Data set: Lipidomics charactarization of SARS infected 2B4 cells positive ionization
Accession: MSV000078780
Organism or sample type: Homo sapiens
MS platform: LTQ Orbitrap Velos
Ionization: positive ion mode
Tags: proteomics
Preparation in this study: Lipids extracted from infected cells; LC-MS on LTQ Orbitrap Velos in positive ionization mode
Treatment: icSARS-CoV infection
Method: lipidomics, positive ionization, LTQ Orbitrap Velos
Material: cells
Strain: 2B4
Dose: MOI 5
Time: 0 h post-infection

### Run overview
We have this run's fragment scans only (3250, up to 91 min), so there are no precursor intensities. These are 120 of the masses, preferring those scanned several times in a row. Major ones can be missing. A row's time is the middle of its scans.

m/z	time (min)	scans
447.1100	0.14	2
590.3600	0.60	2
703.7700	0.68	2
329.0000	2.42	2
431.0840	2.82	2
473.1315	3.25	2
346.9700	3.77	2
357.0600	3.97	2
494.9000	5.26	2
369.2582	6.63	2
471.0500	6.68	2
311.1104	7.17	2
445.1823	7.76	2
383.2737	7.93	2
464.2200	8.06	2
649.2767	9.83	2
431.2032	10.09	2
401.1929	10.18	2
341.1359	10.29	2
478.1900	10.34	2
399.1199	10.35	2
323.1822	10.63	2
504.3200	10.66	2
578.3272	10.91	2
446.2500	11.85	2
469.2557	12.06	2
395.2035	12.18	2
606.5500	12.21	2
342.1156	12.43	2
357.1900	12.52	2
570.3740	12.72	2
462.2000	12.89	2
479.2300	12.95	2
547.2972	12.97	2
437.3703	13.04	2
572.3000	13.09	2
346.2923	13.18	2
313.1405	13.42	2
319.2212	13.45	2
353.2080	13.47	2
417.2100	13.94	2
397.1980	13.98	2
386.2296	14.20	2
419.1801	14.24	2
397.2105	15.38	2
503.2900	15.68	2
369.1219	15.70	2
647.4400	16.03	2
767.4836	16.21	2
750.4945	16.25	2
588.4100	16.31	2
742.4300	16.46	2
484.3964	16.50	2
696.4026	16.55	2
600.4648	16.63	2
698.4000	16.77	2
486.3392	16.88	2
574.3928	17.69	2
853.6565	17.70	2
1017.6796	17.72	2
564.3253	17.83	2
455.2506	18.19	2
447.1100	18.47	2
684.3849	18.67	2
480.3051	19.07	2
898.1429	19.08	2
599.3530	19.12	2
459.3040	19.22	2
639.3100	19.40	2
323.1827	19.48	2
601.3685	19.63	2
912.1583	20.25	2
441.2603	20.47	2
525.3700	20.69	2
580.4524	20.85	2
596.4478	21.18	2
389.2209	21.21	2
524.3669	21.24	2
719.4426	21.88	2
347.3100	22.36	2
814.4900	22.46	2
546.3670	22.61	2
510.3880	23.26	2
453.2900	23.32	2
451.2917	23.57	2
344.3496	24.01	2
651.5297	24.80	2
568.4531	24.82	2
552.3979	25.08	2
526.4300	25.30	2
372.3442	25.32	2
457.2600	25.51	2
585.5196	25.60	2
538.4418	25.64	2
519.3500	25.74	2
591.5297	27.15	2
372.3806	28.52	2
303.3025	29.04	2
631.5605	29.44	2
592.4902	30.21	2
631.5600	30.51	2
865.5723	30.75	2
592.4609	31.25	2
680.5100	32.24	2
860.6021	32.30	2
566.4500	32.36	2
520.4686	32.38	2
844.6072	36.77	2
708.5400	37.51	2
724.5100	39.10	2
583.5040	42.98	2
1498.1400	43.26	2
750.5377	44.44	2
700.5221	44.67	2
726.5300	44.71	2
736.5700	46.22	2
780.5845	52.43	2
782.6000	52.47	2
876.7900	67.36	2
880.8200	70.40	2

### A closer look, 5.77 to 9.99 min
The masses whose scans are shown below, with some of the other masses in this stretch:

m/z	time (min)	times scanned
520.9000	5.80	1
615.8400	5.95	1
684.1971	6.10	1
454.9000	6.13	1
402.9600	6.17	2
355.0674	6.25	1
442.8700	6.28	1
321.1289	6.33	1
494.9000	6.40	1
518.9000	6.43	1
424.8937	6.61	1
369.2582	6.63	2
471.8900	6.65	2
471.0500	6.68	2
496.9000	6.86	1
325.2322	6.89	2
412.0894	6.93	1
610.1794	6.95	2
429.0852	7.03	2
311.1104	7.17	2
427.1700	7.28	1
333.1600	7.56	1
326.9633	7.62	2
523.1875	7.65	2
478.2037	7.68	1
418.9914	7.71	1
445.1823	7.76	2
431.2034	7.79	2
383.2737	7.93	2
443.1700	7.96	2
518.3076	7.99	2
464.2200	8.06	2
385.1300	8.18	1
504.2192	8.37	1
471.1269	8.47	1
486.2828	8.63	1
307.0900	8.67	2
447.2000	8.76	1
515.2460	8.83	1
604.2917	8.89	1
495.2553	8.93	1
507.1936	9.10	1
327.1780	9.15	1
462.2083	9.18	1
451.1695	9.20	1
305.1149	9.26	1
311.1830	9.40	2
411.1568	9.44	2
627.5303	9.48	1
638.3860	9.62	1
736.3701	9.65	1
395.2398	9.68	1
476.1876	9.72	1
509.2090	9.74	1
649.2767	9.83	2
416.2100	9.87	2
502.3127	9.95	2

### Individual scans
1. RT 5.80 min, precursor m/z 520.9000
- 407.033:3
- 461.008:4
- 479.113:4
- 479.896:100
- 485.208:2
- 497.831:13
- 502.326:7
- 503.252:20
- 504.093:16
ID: Reads as inorganic or metal-containing ion. This scan alone may not settle the call.

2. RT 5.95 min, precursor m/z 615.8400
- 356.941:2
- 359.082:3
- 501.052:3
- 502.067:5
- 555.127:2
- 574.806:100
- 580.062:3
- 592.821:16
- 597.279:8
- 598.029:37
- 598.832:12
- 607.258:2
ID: Reads as inorganic or metal-containing ion. This scan alone may not settle the call.

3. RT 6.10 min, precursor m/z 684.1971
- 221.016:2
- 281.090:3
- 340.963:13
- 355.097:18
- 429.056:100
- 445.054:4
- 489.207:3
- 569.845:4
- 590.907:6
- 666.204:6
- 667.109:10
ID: Reads as siloxane background ion. This scan alone may not settle the call.

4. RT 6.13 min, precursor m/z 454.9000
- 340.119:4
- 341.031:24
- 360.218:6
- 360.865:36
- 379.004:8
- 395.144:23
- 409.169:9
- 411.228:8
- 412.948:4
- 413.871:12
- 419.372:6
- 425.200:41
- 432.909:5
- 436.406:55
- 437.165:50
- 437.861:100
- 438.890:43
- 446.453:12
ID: Reads as inorganic or metal-containing ion. This scan alone may not settle the call.

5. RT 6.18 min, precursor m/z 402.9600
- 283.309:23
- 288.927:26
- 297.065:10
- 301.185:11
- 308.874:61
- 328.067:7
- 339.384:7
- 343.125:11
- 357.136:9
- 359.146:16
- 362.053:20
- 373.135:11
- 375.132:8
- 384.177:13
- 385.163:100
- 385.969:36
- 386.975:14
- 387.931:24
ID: Reads as inorganic or metal-containing ion. This scan alone may not settle the call.

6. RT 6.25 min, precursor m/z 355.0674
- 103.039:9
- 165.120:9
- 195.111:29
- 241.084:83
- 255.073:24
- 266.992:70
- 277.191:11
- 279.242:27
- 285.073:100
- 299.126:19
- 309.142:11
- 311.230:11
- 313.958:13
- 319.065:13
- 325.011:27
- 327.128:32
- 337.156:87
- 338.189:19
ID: Reads as siloxane background ion. This scan alone may not settle the call.

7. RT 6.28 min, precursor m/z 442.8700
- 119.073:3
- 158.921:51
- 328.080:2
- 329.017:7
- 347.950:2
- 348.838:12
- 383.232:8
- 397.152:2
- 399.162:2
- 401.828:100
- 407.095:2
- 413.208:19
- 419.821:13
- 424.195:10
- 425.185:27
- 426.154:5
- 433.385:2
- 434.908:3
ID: Reads as inorganic or metal-containing ion. This scan alone may not settle the call.

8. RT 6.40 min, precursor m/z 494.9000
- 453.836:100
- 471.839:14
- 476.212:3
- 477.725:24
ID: Reads as inorganic or metal-containing ion.

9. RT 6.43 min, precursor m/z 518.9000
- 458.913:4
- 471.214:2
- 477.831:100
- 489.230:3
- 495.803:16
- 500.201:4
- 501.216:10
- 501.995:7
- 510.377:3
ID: Reads as inorganic or metal-containing ion. This scan alone may not settle the call.

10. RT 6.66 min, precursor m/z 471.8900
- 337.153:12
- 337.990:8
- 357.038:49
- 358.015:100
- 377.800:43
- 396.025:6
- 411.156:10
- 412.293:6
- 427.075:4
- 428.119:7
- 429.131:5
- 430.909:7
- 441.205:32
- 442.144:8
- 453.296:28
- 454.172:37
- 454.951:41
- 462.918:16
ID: Reads as inorganic or metal-containing ion. This scan alone may not settle the call.

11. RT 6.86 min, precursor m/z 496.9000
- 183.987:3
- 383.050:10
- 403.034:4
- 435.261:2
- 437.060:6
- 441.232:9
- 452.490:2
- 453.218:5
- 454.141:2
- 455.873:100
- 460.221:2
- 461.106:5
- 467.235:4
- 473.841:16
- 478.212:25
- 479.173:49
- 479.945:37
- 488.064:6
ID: Reads as inorganic or metal-containing ion. This scan alone may not settle the call.

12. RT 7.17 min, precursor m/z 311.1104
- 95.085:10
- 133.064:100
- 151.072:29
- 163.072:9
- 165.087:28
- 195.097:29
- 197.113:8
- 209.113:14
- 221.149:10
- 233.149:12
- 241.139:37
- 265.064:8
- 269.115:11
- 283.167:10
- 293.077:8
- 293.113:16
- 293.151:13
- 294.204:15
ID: Best ion formula, uncertain: C16H15N4O3+. This scan alone may not settle the call.

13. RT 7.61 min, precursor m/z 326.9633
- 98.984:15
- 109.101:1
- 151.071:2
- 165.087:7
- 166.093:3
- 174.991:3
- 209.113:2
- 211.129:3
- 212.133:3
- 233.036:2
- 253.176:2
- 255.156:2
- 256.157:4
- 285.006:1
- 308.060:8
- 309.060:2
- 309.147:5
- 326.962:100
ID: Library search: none. No formula scored well. Low-mass fragments fit 109.101 C8H13+.

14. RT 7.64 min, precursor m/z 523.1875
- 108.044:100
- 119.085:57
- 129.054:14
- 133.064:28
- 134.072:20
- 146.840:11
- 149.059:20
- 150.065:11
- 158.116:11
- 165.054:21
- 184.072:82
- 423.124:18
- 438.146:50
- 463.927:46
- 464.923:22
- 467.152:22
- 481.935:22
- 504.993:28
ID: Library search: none. No formula scored well. Low-mass fragments fit 129.054 C6H9O3+, 119.085 C9H11+, 108.044 C6H6NO+.

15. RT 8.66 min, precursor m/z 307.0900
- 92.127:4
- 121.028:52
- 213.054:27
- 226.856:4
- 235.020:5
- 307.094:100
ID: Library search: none. Ranked ion formulas (unconfirmed): C14H15N2O6+ 0.37.

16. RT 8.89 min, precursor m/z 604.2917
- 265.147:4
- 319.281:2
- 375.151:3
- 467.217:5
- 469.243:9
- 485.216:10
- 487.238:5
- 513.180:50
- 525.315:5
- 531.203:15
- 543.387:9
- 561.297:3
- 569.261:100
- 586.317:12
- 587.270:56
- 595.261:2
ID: Best ion formula, uncertain: C28H46NO13+.

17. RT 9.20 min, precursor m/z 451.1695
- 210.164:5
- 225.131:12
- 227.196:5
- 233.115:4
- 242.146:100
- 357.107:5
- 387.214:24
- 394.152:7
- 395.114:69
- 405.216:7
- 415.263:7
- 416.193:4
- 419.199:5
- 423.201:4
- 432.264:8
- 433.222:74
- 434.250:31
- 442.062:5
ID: Best ion formula, uncertain: C24H28NaO7+. Another ion of the same compound would help confirm this. Much of the strong signal is not assigned to this ion.

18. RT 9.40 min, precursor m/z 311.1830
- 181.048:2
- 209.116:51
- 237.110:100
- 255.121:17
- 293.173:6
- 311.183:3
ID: Likely formula C17H26O5 ([M+H]+, ion C17H27O5+).
Annotated peaks:
m/z 311.183 C17H27O5+ (precursor)
m/z 293.173 C17H25O4+ (loss of H2O)
m/z 255.121 C13H19O5+ (loss of C4H8)
m/z 237.110 C13H17O4+ (loss of C4H10O)
m/z 209.116 C12H17O3+

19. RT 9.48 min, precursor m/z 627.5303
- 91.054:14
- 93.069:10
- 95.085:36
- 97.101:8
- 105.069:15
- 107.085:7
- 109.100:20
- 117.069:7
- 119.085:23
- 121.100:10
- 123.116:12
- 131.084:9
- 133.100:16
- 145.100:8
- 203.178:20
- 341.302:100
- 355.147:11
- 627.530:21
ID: Likely formula C41H72O5 ([M+H-H2O]+, ion C41H71O4+).
Annotated peaks:
m/z 627.530 C41H71O4+ (precursor)
m/z 341.302 C21H41O3+
m/z 203.178 C15H23+
m/z 145.100 C11H13+
m/z 133.100 C10H13+
m/z 131.084 C10H11+
m/z 123.116 C9H15+
m/z 121.100 C9H13+
m/z 119.085 C9H11+
m/z 117.069 C9H9+
m/z 109.100 C8H13+
m/z 107.085 C8H11+
m/z 105.069 C8H9+
m/z 97.101 C7H13+
m/z 95.085 C7H11+
m/z 93.069 C7H9+
m/z 91.054 C7H7+

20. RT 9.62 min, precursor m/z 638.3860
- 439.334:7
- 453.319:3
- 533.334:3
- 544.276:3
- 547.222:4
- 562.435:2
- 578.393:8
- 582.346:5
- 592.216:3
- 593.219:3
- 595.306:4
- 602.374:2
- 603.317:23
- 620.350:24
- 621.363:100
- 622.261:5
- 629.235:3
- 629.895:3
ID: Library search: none. No formula scored well.

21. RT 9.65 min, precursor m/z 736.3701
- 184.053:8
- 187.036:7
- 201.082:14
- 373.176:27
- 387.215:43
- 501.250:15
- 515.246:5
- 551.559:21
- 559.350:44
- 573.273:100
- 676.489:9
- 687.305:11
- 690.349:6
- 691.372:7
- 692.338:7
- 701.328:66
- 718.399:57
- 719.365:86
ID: Best ion formula, uncertain: C34H58NO16+.
Annotated peaks:
m/z 719.365 C34H57NO15+•
m/z 573.273 C24H45O15+
m/z 515.246 C25H39O11+
m/z 501.250 C21H41O13+
m/z 387.215 C23H31O5+
m/z 373.176 C25H25O3+

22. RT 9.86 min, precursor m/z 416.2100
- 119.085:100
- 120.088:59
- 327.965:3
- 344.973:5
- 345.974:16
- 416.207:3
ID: Best ion formula, uncertain: C24H31O6+. What was isolated is the M+1 isotope of that ion.

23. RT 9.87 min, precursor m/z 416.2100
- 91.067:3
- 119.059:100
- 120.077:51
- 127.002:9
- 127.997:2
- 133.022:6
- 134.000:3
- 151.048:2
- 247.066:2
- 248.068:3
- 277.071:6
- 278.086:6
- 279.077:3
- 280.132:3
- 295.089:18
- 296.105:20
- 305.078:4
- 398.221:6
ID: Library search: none. No formula scored well. Low-mass fragments fit 127.002 C5H3O4+, 119.059 C7H7N2+.

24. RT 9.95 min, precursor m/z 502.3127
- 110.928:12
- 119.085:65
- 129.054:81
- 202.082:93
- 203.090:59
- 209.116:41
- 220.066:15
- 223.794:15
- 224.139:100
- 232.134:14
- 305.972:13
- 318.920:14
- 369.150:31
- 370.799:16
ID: Best ion formula, uncertain: C29H44NO6+.
Annotated peaks:
m/z 224.139 C13H20O3+•
m/z 209.116 C12H17O3+
m/z 203.090 C9H15O5+
m/z 129.054 C6H9O3+
m/z 119.085 C9H11+

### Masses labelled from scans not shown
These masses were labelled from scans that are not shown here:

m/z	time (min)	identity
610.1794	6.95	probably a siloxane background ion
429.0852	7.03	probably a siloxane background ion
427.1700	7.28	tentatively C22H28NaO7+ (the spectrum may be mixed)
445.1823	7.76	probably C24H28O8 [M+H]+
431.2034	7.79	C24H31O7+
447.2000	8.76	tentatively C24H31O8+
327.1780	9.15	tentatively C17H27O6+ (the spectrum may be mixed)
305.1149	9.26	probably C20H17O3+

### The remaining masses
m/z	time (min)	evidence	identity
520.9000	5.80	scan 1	probably an inorganic or metal-containing ion
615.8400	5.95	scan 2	probably an inorganic or metal-containing ion
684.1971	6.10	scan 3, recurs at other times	probably a siloxane background ion (perhaps background, or a peak's tail)
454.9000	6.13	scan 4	probably an inorganic or metal-containing ion
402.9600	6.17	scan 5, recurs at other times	probably an inorganic or metal-containing ion (perhaps background, or a peak's tail)
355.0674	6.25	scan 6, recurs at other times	probably a siloxane background ion (perhaps background, or a peak's tail)
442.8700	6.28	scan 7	probably an inorganic or metal-containing ion
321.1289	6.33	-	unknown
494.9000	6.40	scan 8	probably an inorganic or metal-containing ion
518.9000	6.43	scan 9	probably an inorganic or metal-containing ion
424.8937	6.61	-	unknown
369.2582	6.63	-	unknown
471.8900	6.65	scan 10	probably an inorganic or metal-containing ion
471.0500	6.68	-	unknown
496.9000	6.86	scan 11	probably an inorganic or metal-containing ion
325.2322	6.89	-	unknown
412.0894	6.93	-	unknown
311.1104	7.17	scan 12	tentatively C16H15N4O3+
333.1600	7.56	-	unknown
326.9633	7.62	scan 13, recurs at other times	unknown (perhaps background, or a peak's tail)
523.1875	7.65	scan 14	unknown
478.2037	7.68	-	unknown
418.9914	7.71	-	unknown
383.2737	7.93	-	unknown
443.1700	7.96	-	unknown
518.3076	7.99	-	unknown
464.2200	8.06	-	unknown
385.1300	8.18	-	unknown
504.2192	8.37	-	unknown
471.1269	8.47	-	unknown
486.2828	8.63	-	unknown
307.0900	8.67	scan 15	unknown
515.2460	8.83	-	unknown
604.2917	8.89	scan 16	tentatively C28H46NO13+
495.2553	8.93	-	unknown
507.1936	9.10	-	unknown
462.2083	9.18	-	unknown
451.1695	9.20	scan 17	tentatively C24H28NaO7+ (the spectrum may be mixed)
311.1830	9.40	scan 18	probably C17H26O5 [M+H]+
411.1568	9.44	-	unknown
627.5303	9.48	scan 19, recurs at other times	probably C41H72O5 [M+H-H2O]+ (perhaps background, or a peak's tail)
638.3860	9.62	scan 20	unknown
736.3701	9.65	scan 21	tentatively C34H58NO16+
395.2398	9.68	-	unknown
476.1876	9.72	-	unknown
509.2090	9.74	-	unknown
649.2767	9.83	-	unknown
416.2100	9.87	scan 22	perhaps an isotope peak of C24H31O6+
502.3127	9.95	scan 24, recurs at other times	tentatively C29H44NO6+ (perhaps background, or a peak's tail)